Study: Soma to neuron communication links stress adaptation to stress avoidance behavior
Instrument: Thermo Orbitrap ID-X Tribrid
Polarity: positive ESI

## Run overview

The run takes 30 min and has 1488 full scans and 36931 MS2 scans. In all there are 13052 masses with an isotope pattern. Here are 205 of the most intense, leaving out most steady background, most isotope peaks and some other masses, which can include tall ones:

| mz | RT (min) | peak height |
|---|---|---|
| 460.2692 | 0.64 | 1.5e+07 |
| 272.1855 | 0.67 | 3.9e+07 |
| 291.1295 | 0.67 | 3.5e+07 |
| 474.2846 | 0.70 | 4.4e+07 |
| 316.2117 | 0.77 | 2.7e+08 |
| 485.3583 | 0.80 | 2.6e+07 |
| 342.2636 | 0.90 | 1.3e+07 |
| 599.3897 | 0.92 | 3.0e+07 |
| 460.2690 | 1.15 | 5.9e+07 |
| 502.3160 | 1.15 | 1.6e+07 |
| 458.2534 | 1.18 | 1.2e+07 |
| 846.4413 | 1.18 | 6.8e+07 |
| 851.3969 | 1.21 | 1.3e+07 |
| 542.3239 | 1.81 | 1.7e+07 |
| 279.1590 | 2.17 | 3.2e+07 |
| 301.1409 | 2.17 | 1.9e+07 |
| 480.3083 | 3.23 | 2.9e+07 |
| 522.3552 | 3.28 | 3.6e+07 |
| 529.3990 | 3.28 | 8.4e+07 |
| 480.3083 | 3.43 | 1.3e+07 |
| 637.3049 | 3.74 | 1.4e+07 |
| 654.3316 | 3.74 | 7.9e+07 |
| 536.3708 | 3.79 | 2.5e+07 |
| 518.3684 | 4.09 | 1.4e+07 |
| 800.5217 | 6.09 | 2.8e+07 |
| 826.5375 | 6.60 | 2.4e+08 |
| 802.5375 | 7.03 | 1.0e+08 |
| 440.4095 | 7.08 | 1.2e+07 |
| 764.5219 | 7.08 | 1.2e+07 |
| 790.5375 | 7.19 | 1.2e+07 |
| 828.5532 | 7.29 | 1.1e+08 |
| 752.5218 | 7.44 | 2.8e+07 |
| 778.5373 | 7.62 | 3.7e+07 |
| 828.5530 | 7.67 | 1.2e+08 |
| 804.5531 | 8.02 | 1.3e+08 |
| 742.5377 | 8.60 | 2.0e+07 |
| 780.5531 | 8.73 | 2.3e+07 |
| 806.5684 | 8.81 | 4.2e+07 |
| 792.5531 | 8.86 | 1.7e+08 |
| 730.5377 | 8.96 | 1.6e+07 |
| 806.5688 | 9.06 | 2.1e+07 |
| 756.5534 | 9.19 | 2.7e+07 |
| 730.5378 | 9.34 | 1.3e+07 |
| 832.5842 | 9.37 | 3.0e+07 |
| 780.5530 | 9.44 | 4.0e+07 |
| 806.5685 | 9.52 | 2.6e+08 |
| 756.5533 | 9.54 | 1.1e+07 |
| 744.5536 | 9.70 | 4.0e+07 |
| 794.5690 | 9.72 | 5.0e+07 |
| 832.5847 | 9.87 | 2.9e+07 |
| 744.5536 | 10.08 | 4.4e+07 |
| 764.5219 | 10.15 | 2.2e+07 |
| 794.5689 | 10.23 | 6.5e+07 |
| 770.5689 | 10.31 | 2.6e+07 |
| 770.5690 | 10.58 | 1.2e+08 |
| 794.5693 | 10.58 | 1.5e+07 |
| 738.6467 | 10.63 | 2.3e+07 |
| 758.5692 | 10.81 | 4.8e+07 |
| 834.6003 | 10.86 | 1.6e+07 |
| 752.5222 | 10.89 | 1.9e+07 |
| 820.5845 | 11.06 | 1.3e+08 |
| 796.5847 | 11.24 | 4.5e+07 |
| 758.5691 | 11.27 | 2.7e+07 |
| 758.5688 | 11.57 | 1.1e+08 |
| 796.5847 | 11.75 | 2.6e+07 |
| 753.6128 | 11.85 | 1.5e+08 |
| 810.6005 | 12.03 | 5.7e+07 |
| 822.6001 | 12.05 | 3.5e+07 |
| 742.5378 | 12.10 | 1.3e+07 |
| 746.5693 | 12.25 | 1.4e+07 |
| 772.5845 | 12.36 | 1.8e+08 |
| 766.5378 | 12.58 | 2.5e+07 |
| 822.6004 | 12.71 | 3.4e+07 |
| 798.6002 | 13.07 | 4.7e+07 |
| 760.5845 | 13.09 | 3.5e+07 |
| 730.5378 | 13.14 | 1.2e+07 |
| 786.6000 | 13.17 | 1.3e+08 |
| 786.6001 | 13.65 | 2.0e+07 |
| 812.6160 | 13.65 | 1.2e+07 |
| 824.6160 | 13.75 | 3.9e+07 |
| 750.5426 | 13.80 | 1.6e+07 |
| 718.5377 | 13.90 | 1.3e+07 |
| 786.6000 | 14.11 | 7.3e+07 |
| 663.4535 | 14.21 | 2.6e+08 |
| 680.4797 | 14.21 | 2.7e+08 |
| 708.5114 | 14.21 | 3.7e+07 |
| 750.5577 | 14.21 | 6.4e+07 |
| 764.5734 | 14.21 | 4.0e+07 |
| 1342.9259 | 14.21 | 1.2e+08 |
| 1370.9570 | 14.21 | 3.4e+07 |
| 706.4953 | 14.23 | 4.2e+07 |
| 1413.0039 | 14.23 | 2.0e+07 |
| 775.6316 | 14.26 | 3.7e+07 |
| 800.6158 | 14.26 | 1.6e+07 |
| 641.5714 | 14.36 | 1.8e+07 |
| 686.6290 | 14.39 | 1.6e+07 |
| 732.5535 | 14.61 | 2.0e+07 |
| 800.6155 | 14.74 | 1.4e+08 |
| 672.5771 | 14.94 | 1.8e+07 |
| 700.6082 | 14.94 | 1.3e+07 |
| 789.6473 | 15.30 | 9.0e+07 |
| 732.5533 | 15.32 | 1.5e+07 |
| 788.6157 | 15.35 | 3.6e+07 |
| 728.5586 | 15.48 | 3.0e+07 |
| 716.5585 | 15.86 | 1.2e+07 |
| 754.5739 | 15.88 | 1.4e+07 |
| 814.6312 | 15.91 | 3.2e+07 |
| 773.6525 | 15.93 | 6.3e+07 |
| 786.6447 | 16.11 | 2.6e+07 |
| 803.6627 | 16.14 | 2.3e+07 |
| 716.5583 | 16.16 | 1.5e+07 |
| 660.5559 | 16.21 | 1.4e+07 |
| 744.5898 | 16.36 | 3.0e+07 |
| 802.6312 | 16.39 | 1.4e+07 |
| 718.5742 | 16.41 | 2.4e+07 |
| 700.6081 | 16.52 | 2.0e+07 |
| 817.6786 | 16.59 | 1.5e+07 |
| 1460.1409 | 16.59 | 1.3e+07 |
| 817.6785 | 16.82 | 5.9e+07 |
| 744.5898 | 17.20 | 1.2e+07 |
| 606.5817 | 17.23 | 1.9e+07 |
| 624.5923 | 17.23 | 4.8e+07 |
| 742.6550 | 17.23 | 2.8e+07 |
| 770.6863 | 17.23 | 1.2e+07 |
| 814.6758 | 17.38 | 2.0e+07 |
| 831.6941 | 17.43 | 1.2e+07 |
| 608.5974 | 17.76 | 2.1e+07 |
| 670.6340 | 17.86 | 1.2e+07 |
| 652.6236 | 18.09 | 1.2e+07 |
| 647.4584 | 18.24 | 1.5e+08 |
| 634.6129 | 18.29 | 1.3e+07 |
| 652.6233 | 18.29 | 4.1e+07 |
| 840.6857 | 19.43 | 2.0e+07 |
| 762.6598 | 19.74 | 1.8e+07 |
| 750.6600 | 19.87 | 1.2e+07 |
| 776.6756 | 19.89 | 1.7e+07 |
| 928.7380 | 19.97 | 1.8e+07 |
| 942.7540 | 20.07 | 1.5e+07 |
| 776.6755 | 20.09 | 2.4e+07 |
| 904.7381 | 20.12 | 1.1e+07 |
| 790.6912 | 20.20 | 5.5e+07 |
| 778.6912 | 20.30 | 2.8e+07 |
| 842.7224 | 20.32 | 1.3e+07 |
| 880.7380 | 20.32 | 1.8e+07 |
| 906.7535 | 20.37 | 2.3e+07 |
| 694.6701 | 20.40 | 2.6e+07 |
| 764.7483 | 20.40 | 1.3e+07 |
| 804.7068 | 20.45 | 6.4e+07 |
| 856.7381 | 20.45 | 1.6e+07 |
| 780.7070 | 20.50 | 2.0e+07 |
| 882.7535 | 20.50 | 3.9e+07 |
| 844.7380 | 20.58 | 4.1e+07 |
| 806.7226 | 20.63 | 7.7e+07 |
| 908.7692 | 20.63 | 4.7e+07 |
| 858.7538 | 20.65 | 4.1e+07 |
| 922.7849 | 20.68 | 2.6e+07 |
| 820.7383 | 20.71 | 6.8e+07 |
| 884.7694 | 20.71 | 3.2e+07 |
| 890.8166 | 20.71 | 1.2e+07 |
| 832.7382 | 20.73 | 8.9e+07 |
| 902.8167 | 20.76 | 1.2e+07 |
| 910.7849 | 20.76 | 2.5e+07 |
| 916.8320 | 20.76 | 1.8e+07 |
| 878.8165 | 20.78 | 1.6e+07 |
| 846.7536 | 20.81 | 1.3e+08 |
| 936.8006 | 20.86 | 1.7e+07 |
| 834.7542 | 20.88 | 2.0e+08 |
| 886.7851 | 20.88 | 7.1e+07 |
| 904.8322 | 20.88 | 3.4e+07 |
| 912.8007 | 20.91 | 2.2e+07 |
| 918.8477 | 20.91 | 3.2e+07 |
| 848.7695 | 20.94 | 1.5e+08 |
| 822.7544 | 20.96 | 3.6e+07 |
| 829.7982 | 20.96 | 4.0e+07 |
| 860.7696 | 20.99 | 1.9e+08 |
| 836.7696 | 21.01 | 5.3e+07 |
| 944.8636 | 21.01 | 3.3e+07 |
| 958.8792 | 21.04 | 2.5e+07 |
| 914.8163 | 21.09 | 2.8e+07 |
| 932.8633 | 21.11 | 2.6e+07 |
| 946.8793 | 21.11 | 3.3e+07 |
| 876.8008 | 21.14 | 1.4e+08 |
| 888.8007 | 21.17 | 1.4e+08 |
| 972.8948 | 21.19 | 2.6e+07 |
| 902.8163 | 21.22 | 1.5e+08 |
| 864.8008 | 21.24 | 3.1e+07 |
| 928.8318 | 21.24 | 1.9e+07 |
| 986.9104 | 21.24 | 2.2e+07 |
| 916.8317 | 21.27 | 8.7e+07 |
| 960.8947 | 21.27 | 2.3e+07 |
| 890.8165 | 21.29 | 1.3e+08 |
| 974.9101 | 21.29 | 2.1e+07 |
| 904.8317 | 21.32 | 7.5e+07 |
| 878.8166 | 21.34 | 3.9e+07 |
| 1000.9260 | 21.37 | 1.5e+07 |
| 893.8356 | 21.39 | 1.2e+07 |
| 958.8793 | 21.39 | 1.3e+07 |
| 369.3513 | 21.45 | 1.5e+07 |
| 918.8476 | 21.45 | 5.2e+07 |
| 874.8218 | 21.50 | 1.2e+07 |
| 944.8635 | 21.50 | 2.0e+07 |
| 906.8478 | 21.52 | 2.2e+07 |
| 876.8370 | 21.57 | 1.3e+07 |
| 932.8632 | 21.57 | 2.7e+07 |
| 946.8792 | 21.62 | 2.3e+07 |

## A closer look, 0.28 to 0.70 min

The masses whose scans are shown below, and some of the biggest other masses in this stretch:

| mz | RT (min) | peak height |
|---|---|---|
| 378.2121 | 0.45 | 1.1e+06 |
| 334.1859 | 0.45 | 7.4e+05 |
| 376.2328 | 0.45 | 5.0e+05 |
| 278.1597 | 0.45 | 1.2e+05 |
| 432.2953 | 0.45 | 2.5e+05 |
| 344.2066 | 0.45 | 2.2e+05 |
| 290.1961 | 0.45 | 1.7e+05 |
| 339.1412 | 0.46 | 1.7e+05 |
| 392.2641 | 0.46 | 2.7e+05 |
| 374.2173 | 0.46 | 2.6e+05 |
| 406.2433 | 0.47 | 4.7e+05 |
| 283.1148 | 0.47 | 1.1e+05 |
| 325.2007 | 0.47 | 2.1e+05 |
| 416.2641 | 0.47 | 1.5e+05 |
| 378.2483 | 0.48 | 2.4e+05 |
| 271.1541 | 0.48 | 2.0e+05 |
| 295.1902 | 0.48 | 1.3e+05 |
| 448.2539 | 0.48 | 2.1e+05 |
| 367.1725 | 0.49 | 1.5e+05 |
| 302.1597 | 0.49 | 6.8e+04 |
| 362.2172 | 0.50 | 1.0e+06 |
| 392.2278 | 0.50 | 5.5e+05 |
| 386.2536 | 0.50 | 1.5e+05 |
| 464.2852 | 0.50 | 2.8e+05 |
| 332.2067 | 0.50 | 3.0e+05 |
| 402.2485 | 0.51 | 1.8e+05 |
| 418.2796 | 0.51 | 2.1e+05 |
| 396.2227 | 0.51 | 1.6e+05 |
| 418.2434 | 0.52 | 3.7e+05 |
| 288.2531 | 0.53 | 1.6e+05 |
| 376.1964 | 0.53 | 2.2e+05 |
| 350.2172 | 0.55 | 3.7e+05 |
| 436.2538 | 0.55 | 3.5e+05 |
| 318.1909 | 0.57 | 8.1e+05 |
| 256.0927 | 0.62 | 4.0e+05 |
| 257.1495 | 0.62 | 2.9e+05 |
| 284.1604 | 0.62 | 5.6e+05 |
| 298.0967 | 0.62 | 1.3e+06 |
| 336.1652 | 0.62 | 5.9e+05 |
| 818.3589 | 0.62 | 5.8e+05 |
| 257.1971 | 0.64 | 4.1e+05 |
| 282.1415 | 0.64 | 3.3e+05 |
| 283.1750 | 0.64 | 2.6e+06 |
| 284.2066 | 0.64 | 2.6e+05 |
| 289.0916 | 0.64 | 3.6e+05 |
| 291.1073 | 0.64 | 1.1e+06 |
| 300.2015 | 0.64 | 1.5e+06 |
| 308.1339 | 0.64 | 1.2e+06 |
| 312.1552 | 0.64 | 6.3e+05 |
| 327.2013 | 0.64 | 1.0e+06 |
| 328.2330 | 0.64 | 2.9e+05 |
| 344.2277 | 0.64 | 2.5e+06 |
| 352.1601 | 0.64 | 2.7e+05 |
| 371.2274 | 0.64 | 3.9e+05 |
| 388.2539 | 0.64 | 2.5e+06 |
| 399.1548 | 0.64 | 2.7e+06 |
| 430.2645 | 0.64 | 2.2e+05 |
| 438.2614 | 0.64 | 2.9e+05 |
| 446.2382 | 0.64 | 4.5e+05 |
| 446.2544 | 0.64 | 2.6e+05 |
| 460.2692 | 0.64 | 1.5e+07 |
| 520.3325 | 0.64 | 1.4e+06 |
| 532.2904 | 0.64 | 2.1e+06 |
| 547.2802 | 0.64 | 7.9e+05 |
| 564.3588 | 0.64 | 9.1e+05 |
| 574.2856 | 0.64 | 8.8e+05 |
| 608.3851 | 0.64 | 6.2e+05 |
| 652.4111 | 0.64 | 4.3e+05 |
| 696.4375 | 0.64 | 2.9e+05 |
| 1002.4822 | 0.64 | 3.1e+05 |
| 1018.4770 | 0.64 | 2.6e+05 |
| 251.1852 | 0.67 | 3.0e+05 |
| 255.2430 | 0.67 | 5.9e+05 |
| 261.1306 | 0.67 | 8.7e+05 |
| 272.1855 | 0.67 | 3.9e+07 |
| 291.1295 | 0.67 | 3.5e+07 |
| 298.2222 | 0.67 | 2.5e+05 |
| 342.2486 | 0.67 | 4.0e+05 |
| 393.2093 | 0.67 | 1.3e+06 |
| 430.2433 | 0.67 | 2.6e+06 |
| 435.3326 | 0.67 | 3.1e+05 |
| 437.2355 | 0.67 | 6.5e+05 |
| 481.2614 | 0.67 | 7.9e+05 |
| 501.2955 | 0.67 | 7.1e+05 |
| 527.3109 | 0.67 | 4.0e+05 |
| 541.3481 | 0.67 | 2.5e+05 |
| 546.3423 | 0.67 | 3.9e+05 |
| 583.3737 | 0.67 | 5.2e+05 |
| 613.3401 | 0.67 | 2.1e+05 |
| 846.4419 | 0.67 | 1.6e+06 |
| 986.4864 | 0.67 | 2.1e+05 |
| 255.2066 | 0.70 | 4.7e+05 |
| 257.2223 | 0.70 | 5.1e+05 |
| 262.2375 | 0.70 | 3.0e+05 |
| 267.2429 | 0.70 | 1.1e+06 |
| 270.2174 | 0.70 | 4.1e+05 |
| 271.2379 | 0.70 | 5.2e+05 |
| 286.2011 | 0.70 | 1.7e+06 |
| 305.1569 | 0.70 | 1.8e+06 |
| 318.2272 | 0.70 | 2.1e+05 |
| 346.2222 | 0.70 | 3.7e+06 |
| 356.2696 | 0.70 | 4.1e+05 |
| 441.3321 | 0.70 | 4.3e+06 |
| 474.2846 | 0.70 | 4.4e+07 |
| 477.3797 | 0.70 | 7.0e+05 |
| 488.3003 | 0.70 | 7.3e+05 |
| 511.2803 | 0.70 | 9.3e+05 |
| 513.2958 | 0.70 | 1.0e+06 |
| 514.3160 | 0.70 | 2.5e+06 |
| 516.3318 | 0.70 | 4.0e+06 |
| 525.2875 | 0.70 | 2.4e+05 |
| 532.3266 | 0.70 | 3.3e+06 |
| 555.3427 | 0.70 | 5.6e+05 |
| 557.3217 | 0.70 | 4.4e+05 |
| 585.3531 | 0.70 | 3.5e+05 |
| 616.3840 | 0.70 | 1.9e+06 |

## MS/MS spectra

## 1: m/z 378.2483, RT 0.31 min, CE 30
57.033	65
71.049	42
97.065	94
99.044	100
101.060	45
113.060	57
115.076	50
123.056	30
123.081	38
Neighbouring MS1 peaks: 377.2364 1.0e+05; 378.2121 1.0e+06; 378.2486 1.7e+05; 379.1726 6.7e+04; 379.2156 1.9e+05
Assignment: Ion C18H36NO7+, likely [M+NH4]+ of C18H32O7; structure open.
Peak formulas, by exact mass: 123.081 C8H11O+; 115.076 C6H11O2+; 113.060 C6H9O2+; 101.060 C5H9O2+; 99.044 C5H7O2+; 97.065 C6H9O+; 71.049 C4H7O+; 57.033 C3H5O+

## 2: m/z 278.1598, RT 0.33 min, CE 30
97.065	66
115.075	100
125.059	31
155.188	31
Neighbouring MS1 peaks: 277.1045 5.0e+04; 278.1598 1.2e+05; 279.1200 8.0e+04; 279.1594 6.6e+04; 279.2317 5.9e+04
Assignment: Ion formula C12H24NO6+; adduct and structure open.
Peak formulas, by exact mass: 125.059 C7H9O2+; 115.075 C6H11O2+; 97.065 C6H9O+

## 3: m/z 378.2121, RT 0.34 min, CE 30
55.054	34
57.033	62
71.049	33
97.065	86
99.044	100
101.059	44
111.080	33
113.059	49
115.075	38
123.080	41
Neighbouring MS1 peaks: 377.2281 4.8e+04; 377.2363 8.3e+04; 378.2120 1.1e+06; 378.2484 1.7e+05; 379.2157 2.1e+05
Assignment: Ion formula C17H32NO8+; adduct and structure open.
Peak formulas, by exact mass: 123.080 C8H11O+; 115.075 C6H11O2+; 113.059 C6H9O2+; 111.080 C7H11O+; 101.059 C5H9O2+; 99.044 C5H7O2+; 97.065 C6H9O+; 71.049 C4H7O+; 57.033 C3H5O+; 55.054 C4H7+

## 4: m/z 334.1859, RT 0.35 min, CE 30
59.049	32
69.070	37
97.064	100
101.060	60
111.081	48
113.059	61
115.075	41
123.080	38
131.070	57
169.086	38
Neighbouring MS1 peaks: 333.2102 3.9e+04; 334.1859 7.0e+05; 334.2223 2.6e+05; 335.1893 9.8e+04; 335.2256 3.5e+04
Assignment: Ion formula C15H28NO7+; adduct and structure open.
Peak formulas, by exact mass: 169.086 C9H13O3+; 131.070 C6H11O3+; 123.080 C8H11O+; 115.075 C6H11O2+; 113.059 C6H9O2+; 111.081 C7H11O+; 101.060 C5H9O2+; 97.064 C6H9O+; 69.070 C5H9+; 59.049 C3H7O+

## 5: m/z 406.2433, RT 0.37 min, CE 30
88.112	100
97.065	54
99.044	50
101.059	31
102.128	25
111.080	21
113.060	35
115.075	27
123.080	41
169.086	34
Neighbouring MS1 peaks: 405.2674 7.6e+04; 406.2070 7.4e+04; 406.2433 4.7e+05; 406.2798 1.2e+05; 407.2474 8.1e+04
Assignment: Ion formula probably C19H36NO8+.
Peak formulas, by exact mass: 169.086 C9H13O3+; 123.080 C8H11O+; 115.075 C6H11O2+; 113.060 C6H9O2+; 111.080 C7H11O+; 101.059 C5H9O2+; 99.044 C5H7O2+; 97.065 C6H9O+

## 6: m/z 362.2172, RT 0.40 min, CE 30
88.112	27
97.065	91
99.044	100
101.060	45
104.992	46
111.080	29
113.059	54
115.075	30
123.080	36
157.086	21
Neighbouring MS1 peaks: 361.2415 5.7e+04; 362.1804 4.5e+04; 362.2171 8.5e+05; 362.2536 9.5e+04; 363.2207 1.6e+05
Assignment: Ion formula probably C17H32NO7+.
Peak formulas, by exact mass: 157.086 C8H13O3+; 123.080 C8H11O+; 115.075 C6H11O2+; 113.059 C6H9O2+; 111.080 C7H11O+; 101.060 C5H9O2+; 99.044 C5H7O2+; 97.065 C6H9O+

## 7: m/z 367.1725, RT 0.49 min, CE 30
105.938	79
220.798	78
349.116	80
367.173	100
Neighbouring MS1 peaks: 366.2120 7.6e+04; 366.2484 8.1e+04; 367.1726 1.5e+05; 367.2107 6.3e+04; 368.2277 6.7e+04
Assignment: Ion formula C17H28NaO7+; adduct and structure open. This ion alone may not settle the call. Much of the strong signal is not assigned to this ion. The spectrum may be mixed.

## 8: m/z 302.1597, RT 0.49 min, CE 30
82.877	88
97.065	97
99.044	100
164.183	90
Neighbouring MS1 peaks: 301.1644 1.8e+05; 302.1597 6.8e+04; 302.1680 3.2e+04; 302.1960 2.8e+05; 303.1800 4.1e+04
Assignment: Ion formula C14H24NO6+; adduct and structure open.
Peak formulas, by exact mass: 99.044 C5H7O2+; 97.065 C6H9O+

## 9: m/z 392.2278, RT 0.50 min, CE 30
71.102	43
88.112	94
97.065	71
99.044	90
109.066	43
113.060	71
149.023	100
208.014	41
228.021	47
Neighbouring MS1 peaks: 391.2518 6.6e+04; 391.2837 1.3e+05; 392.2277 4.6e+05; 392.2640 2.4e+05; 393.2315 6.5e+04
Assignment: Ion formula probably C18H34NO8+.
Peak formulas, by exact mass: 149.023 C8H5O3+; 113.060 C6H9O2+; 99.044 C5H7O2+; 97.065 C6H9O+; 88.112 C5H14N+

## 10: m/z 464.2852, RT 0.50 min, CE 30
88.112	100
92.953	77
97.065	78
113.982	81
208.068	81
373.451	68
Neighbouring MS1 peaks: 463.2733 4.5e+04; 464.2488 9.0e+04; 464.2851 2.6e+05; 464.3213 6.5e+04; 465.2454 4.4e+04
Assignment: Ion formula probably C22H42NO9+. A better scan would help confirm this.
Peak formulas, by exact mass: 97.065 C6H9O+

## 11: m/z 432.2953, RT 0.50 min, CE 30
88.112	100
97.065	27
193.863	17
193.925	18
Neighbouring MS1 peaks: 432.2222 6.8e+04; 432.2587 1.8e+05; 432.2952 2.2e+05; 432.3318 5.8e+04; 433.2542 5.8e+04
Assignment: Ion formula probably C22H42NO7+. The spectrum may be mixed.
Peak formulas, by exact mass: 97.065 C6H9O+; 88.112 C5H14N+

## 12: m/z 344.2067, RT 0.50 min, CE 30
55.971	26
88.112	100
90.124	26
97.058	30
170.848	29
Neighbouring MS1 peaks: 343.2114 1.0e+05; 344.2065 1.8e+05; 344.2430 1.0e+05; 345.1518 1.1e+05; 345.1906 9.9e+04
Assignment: Ion formula probably C17H30NO6+. A better scan would help confirm this. Much of the strong signal is not assigned to this ion. The spectrum may be mixed.

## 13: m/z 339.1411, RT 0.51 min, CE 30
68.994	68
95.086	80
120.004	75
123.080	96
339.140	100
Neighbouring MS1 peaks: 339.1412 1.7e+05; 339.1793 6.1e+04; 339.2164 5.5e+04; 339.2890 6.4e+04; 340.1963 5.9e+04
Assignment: Ion C15H24NaO7+, likely [M+Na]+ of C15H24O7; structure open. This ion alone may not settle the call. The spectrum may be mixed.
Peak formulas, by exact mass: 339.140 C15H24NaO7+ (precursor); 123.080 C8H11O+; 95.086 C7H11+; 68.994 CH2NaO2+

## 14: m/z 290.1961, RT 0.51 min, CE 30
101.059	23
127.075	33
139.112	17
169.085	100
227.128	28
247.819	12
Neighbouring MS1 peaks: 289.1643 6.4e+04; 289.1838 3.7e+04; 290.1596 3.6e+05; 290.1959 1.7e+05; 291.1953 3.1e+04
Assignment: Ion formula probably C14H28NO5+. The spectrum may be mixed.

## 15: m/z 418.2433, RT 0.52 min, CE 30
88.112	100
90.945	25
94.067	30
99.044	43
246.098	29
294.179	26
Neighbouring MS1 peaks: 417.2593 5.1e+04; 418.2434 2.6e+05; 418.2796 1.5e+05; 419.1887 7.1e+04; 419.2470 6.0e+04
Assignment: Ion formula probably C20H36NO8+. A better scan would help confirm this.
Peak formulas, by exact mass: 99.044 C5H7O2+; 88.112 C5H14N+

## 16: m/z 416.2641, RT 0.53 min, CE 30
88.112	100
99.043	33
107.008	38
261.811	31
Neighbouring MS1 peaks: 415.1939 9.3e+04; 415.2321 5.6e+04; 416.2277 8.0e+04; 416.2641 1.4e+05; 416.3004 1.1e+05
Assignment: Ion formula probably C21H38NO7+. This ion alone may not settle the call. The spectrum may be mixed.
Peak formulas, by exact mass: 99.043 C5H7O2+; 88.112 C5H14N+

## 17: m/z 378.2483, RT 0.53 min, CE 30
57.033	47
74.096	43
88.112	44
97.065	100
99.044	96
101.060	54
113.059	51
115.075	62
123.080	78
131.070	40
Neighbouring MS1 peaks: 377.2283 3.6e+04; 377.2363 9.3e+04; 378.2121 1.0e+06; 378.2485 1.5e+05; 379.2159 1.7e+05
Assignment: Ion formula probably C18H36NO7+. The spectrum may be mixed.
Peak formulas, by exact mass: 131.070 C6H11O3+; 123.080 C8H11O+; 115.075 C6H11O2+; 113.059 C6H9O2+; 101.060 C5H9O2+; 99.044 C5H7O2+; 97.065 C6H9O+; 57.033 C3H5O+

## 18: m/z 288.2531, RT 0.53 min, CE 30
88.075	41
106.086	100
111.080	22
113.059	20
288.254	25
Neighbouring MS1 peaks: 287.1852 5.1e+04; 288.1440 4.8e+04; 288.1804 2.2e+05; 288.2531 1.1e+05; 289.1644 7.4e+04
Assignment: Tentatively Lauryl diethanolamide, CCCCCCCCCCCC(=O)N(CCO)CCO or a related isomer (C16H33NO3, [M+H]+). The spectrum may be mixed.
Chance of each structure for C16H33NO3 [M+H]+: Lauryl diethanolamide, CCCCCCCCCCCC(=O)N(CCO)CCO: 32%; none of these: 68%
Peak formulas, by exact mass: 288.254 C16H34NO3+ (precursor); 113.059 C6H9O2+; 111.080 C7H11O+; 106.086 C4H12NO2+; 88.075 C4H10NO+

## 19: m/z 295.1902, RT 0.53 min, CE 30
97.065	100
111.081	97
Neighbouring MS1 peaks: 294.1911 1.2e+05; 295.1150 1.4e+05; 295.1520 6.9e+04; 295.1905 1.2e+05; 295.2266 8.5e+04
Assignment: Ion formula probably C17H27O4+. A better scan would help confirm this. The spectrum may be mixed.
Peak formulas, by exact mass: 111.081 C7H11O+; 97.065 C6H9O+

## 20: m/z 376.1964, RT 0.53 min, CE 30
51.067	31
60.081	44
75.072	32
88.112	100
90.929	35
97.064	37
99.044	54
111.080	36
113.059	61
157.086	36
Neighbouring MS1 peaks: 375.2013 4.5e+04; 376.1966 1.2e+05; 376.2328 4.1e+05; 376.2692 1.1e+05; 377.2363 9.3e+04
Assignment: Ion formula probably C17H30NO8+. The spectrum may be mixed.
Peak formulas, by exact mass: 157.086 C8H13O3+; 113.059 C6H9O2+; 111.080 C7H11O+; 99.044 C5H7O2+; 97.064 C6H9O+; 88.112 C5H14N+; 60.081 C3H10N+

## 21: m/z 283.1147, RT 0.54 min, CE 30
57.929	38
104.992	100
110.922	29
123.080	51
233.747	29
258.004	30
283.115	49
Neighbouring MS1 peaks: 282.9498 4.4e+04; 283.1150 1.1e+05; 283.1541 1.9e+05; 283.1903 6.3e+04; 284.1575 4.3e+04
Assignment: Ion formula probably C12H20NaO6+. This ion alone may not settle the call. Much of the strong signal is not assigned to this ion. The spectrum may be mixed.

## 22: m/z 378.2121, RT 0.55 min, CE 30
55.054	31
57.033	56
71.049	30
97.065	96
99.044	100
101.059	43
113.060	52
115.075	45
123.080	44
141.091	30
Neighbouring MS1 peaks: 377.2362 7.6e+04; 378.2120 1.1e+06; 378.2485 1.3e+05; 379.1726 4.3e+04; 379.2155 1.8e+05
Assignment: Ion formula C17H32NO8+; adduct and structure open.
Peak formulas, by exact mass: 141.091 C8H13O2+; 123.080 C8H11O+; 115.075 C6H11O2+; 113.060 C6H9O2+; 101.059 C5H9O2+; 99.044 C5H7O2+; 97.065 C6H9O+; 71.049 C4H7O+; 57.033 C3H5O+; 55.054 C4H7+

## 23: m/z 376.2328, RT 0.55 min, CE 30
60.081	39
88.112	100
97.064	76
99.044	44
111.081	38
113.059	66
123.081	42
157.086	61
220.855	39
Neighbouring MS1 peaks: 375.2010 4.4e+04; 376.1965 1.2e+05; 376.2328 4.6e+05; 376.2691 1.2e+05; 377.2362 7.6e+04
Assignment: Ion formula probably C18H34NO7+.
Peak formulas, by exact mass: 157.086 C8H13O3+; 123.081 C8H11O+; 113.059 C6H9O2+; 111.081 C7H11O+; 99.044 C5H7O2+; 97.064 C6H9O+; 88.112 C5H14N+; 60.081 C3H10N+

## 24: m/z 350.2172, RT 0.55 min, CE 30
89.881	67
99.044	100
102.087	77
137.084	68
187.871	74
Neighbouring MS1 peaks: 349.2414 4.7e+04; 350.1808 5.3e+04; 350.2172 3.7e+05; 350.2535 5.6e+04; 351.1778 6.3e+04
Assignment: Ion formula probably C16H32NO7+. A better scan would help confirm this. Much of the strong signal is not assigned to this ion.

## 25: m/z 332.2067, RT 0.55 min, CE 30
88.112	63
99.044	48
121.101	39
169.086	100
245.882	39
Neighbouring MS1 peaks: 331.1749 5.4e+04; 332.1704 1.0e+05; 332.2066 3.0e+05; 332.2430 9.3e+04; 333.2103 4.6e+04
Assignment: Ion formula probably C16H30NO6+. A better scan would help confirm this.
Peak formulas, by exact mass: 169.086 C9H13O3+; 121.101 C9H13+; 99.044 C5H7O2+; 88.112 C5H14N+

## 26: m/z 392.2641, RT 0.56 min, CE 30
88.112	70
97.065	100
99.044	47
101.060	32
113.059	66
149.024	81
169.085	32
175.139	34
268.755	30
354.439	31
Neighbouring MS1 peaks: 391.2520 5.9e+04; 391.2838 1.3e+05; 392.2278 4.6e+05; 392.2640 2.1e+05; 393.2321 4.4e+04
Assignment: Ion formula probably C19H38NO7+. This ion alone may not settle the call. The spectrum may be mixed.
Peak formulas, by exact mass: 169.085 C9H13O3+; 113.059 C6H9O2+; 101.060 C5H9O2+; 99.044 C5H7O2+; 97.065 C6H9O+; 88.112 C5H14N+

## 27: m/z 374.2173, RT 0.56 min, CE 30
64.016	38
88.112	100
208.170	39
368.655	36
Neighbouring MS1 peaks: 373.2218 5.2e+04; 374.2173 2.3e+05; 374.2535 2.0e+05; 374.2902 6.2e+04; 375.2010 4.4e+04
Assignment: Ion formula probably C18H32NO7+. A better scan would help confirm this. The spectrum may be mixed.
Chance of each structure for C18H31NO7 [M+H]+: triethyl 1-acetamidoheptane-1,1,7-tricarboxylate, CCOC(=O)CCCCCCC(NC(C)=O)(C(=O)OCC)C(=O)OCC: 13%; none of these: 87%
Peak formulas, by exact mass: 208.170 C13H22NO+; 88.112 C5H14N+

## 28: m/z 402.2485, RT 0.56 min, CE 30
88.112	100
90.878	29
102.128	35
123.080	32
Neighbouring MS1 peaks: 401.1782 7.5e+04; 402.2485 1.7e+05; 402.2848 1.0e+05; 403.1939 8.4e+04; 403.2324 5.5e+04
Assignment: Ion formula probably C20H36NO7+. This ion alone may not settle the call. The spectrum may be mixed.
Peak formulas, by exact mass: 123.080 C8H11O+; 102.128 C6H16N+; 88.112 C5H14N+

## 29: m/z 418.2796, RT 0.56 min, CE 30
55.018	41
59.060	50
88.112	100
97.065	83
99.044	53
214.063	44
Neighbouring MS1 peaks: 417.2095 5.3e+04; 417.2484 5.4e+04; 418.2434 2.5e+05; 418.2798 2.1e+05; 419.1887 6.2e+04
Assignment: Ion formula probably C21H40NO7+. A better scan would help confirm this. The spectrum may be mixed.
Peak formulas, by exact mass: 99.044 C5H7O2+; 97.065 C6H9O+; 88.112 C5H14N+; 55.018 C3H3O+

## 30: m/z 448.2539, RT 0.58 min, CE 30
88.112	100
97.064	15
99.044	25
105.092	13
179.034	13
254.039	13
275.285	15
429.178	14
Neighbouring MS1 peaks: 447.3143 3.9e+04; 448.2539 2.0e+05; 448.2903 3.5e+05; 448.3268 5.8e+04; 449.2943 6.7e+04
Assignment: Ion formula C21H38NO9+; adduct and structure open. This ion alone may not settle the call.
Peak formulas, by exact mass: 179.034 C9H7O4+; 99.044 C5H7O2+; 97.064 C6H9O+; 88.112 C5H14N+

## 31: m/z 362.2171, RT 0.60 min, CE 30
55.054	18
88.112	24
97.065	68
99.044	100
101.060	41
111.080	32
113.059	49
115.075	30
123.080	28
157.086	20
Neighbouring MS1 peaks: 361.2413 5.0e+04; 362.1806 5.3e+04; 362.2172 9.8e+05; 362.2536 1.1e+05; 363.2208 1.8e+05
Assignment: Ion formula C17H32NO7+; adduct and structure open.
Peak formulas, by exact mass: 157.086 C8H13O3+; 123.080 C8H11O+; 115.075 C6H11O2+; 113.059 C6H9O2+; 111.080 C7H11O+; 101.060 C5H9O2+; 99.044 C5H7O2+; 97.065 C6H9O+; 55.054 C4H7+

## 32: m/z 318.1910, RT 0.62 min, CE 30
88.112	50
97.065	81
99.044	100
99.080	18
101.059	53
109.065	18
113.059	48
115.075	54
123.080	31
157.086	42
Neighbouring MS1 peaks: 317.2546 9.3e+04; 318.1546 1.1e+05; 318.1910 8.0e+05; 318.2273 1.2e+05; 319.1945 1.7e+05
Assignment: Ion formula C15H28NO6+; adduct and structure open.
Peak formulas, by exact mass: 157.086 C8H13O3+; 123.080 C8H11O+; 115.075 C6H11O2+; 113.059 C6H9O2+; 109.065 C7H9O+; 101.059 C5H9O2+; 99.080 C6H11O+; 99.044 C5H7O2+; 97.065 C6H9O+

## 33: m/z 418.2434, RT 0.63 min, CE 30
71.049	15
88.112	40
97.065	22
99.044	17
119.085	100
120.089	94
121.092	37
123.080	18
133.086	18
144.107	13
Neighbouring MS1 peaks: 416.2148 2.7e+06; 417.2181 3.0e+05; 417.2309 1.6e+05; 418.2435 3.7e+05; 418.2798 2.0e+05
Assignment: Ion formula probably C20H36NO8+. A better scan would help confirm this. The spectrum may be mixed.
Peak formulas, by exact mass: 133.086 C6H13O3+; 123.080 C8H11O+; 119.085 C9H11+; 99.044 C5H7O2+; 97.065 C6H9O+; 88.112 C5H14N+; 71.049 C4H7O+

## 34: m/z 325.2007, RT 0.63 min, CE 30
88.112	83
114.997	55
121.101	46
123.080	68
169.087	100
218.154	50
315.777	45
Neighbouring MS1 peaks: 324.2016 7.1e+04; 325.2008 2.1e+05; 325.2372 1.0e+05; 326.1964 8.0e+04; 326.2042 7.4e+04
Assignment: Ion formula C18H29O5+; adduct and structure open. A better scan would help confirm this. Much of the strong signal is not assigned to this ion.

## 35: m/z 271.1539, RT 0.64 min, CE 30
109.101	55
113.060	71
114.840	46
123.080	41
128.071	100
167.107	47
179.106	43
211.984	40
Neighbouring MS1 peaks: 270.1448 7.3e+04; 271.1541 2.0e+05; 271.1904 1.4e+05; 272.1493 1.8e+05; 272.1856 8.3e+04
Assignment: Ion formula probably C14H23O5+. This ion alone may not settle the call. The spectrum may be mixed.
Peak formulas, by exact mass: 179.106 C11H15O2+ (loss of C3H8O3); 167.107 C10H15O2+; 123.080 C8H11O+; 113.060 C6H9O2+; 109.101 C8H13+

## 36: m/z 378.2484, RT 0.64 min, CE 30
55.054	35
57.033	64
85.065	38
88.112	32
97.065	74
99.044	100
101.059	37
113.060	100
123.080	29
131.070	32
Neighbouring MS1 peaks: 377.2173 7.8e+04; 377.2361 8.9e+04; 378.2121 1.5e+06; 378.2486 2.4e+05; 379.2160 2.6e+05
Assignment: Ion formula C18H36NO7+; adduct and structure open.
Peak formulas, by exact mass: 131.070 C6H11O3+; 123.080 C8H11O+; 113.060 C6H9O2+; 101.059 C5H9O2+; 99.044 C5H7O2+; 97.065 C6H9O+; 85.065 C5H9O+; 57.033 C3H5O+; 55.054 C4H7+

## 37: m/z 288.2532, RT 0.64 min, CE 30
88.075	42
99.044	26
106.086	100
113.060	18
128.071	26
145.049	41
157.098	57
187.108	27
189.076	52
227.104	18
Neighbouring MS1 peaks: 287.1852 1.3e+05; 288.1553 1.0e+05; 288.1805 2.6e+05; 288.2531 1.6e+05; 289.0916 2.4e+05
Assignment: Ion C16H34NO3+, likely [M+H]+ of C16H33NO3; structure open. Much of the strong signal is not assigned to this ion. The spectrum may be mixed.

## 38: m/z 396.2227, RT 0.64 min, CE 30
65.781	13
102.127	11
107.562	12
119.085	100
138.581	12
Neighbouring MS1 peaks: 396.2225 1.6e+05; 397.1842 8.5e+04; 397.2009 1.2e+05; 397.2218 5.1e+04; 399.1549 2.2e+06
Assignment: Ion formula C17H34NO9+; adduct and structure open. This ion alone may not settle the call.
Peak formulas, by exact mass: 119.085 C9H11+; 102.127 C6H16N+

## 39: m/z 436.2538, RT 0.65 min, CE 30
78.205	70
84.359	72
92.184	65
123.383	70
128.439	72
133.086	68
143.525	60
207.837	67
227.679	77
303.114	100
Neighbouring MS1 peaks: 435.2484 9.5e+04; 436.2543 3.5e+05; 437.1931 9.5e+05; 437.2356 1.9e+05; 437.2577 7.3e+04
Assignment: Ion formula probably C20H38NO9+. A better scan would help confirm this. Much of the strong signal is not assigned to this ion.

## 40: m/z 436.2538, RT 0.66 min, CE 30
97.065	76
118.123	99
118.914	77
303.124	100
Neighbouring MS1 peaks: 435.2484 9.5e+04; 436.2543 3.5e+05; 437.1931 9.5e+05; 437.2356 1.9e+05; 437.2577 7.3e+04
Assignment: Ion formula probably C20H38NO9+. A better scan would help confirm this. Much of the strong signal is not assigned to this ion.

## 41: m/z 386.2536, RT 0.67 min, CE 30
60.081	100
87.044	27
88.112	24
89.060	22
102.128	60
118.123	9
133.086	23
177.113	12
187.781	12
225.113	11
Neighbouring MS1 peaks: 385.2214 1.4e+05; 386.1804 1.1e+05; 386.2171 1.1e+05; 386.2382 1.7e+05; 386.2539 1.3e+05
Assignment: Ion formula probably C20H36NO6+. A better scan would help confirm this. The spectrum may be mixed.
Peak formulas, by exact mass: 177.113 C8H17O4+; 133.086 C6H13O3+; 118.123 C6H16NO+; 102.128 C6H16N+; 89.060 C4H9O2+; 88.112 C5H14N+; 87.044 C4H7O2+; 60.081 C3H10N+

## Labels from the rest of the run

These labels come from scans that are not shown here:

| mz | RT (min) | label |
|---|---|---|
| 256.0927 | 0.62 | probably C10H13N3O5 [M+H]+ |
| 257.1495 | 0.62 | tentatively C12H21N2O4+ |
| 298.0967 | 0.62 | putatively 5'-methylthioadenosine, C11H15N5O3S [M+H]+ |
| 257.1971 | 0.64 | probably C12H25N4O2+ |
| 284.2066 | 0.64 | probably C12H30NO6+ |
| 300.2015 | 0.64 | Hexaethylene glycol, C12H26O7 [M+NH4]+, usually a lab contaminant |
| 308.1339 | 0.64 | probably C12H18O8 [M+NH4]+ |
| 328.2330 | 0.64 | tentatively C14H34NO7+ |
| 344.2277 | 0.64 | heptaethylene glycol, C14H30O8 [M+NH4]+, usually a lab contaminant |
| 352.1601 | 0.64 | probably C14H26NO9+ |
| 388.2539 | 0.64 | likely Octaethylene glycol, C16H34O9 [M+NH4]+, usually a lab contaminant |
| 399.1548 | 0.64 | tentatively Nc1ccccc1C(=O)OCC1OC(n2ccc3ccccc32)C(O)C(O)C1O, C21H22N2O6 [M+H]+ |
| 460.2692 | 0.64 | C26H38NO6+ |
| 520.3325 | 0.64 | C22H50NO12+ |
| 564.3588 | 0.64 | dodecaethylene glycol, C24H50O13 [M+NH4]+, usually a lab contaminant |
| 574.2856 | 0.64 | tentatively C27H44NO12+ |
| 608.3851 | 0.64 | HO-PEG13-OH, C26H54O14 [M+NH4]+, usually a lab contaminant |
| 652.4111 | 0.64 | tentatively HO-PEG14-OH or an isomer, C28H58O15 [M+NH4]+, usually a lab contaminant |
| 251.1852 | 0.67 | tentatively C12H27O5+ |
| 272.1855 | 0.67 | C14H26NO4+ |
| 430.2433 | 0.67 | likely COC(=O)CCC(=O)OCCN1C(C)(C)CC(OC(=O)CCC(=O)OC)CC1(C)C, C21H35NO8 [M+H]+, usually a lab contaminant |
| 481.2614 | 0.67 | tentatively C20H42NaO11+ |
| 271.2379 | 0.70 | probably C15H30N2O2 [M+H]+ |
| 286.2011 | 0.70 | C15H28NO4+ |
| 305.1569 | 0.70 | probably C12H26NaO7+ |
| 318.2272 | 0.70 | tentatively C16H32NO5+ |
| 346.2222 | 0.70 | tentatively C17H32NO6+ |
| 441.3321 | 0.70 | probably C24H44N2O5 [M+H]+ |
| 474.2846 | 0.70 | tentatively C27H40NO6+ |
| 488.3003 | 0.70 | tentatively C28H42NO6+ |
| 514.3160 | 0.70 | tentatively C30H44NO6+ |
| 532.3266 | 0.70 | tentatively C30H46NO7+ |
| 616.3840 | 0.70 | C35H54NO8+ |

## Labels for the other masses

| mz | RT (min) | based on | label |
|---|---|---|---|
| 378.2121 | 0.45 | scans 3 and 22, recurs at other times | C17H32NO8+ (perhaps background, or a peak's tail) |
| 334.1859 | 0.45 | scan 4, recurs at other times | C15H28NO7+ (perhaps background, or a peak's tail) |
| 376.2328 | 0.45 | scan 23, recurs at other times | tentatively C18H34NO7+ (perhaps background, or a peak's tail) |
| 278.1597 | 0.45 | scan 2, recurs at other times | C12H24NO6+ (perhaps background, or a peak's tail) |
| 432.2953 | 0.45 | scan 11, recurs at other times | tentatively C22H42NO7+ (the spectrum may be mixed) (perhaps background, or a peak's tail) |
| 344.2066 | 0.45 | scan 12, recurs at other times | tentatively C17H30NO6+ (the spectrum may be mixed) (perhaps background, or a peak's tail) |
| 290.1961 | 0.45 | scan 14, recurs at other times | tentatively C14H28NO5+ (the spectrum may be mixed) (perhaps background, or a peak's tail) |
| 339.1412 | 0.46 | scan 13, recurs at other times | probably C15H24O7 [M+Na]+ (the spectrum may be mixed) (perhaps background, or a peak's tail) |
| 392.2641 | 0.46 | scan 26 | tentatively C19H38NO7+ (the spectrum may be mixed) |
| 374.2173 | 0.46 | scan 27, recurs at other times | tentatively C18H32NO7+ (the spectrum may be mixed) (perhaps background, or a peak's tail) |
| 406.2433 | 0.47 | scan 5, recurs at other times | tentatively C19H36NO8+ (perhaps background, or a peak's tail) |
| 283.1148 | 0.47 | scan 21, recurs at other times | tentatively C12H20NaO6+ (the spectrum may be mixed) (perhaps background, or a peak's tail) |
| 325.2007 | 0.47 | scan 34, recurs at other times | probably C18H29O5+ (the spectrum may be mixed) (perhaps background, or a peak's tail) |
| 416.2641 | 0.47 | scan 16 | tentatively C21H38NO7+ (the spectrum may be mixed) |
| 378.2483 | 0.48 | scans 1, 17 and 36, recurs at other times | probably C18H32O7 [M+NH4]+ (perhaps background, or a peak's tail) |
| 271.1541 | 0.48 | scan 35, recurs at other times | tentatively C14H23O5+ (the spectrum may be mixed) (perhaps background, or a peak's tail) |
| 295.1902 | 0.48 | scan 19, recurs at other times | tentatively C17H27O4+ (the spectrum may be mixed) (perhaps background, or a peak's tail) |
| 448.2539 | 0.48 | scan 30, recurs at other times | probably C21H38NO9+ (perhaps background, or a peak's tail) |
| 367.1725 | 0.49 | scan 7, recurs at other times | probably C17H28NaO7+ (the spectrum may be mixed) (perhaps background, or a peak's tail) |
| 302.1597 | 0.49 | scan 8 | C14H24NO6+ |
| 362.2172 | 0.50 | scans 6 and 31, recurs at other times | tentatively C17H32NO7+ (perhaps background, or a peak's tail) |
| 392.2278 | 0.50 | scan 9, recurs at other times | tentatively C18H34NO8+ (perhaps background, or a peak's tail) |
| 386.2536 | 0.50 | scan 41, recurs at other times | tentatively C20H36NO6+ (the spectrum may be mixed) (perhaps background, or a peak's tail) |
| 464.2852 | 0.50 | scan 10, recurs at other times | tentatively C22H42NO9+ (perhaps background, or a peak's tail) |
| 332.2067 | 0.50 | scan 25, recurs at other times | tentatively C16H30NO6+ (perhaps background, or a peak's tail) |
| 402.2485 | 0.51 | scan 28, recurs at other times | tentatively C20H36NO7+ (the spectrum may be mixed) (perhaps background, or a peak's tail) |
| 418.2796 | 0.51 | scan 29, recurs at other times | tentatively C21H40NO7+ (the spectrum may be mixed) (perhaps background, or a peak's tail) |
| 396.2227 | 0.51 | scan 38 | probably C17H34NO9+ |
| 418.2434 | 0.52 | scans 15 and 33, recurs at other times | tentatively C20H36NO8+ (perhaps background, or a peak's tail) |
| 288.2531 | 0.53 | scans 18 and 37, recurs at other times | tentatively Lauryl diethanolamide or an isomer, C16H33NO3 [M+H]+ (the spectrum may be mixed), usually a lab contaminant (perhaps background, or a peak's tail) |
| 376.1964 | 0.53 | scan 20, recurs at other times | tentatively C17H30NO8+ (the spectrum may be mixed) (perhaps background, or a peak's tail) |
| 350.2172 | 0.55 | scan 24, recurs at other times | tentatively C16H32NO7+ (the spectrum may be mixed) (perhaps background, or a peak's tail) |
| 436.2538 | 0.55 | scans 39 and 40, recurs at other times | tentatively C20H38NO9+ (the spectrum may be mixed) (perhaps background, or a peak's tail) |
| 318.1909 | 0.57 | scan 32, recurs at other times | C15H28NO6+ (perhaps background, or a peak's tail) |
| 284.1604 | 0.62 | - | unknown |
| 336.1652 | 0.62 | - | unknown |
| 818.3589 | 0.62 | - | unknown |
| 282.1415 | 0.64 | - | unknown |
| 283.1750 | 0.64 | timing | probably [M+H]+ of the molecule that gives 300.2015 (Hexaethylene glycol), usually a lab contaminant |
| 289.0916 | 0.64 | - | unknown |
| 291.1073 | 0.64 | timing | probably [M+H]+ of the molecule that gives 308.1339 (C12H18O8) |
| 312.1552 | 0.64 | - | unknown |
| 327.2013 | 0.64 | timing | probably [M+H]+ of the molecule that gives 344.2277 (heptaethylene glycol), usually a lab contaminant |
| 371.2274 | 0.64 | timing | probably [M+H]+ of the molecule that gives 388.2539 (likely Octaethylene glycol), usually a lab contaminant |
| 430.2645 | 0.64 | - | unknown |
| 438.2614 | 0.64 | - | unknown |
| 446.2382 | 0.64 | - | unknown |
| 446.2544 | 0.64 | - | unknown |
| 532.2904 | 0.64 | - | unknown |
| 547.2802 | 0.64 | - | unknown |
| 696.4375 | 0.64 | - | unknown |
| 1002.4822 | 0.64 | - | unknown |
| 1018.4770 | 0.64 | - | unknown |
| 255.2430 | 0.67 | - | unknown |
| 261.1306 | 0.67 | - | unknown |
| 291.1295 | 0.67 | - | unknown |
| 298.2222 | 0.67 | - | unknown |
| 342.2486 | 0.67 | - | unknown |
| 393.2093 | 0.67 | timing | probably [M+Na]+ of the molecule that gives 388.2539 (likely Octaethylene glycol), usually a lab contaminant |
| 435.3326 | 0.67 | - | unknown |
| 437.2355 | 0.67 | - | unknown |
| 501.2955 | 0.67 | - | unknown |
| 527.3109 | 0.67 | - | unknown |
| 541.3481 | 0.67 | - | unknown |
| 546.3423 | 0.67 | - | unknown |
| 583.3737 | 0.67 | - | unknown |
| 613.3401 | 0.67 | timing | probably [M+Na]+ of the molecule that gives 608.3851 (HO-PEG13-OH), usually a lab contaminant |
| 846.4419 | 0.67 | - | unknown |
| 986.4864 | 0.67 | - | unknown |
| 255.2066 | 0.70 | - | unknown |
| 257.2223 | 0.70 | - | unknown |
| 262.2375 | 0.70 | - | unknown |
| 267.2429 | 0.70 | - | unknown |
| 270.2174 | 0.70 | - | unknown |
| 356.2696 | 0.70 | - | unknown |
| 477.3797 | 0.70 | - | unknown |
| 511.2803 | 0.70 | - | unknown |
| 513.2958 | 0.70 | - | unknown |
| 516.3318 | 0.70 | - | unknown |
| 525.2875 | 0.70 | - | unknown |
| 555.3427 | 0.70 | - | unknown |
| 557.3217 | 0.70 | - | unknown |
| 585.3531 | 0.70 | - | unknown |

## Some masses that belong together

- At 0.64 min, 3 masses probably come from one molecule, likely Octaethylene glycol (C16H34O9), usually a lab contaminant: 388.2539 [M+NH4]+, 371.2274 [M+H]+ and 393.2093 [M+Na]+.
- At 0.64 min, 2 masses probably come from one molecule, heptaethylene glycol (C14H30O8), usually a lab contaminant: 344.2277 [M+NH4]+ and 327.2013 [M+H]+.
- At 0.64 min, 2 masses probably come from one molecule, Hexaethylene glycol (C12H26O7), usually a lab contaminant: 300.2015 [M+NH4]+ and 283.1750 [M+H]+.
- At 0.64 min, 2 masses probably come from one molecule, HO-PEG13-OH (C26H54O14), usually a lab contaminant: 608.3851 [M+NH4]+ and 613.3401 [M+Na]+.
- At 0.64 min, 2 masses probably come from one molecule, C12H18O8: 308.1339 [M+NH4]+ and 291.1073 [M+H]+.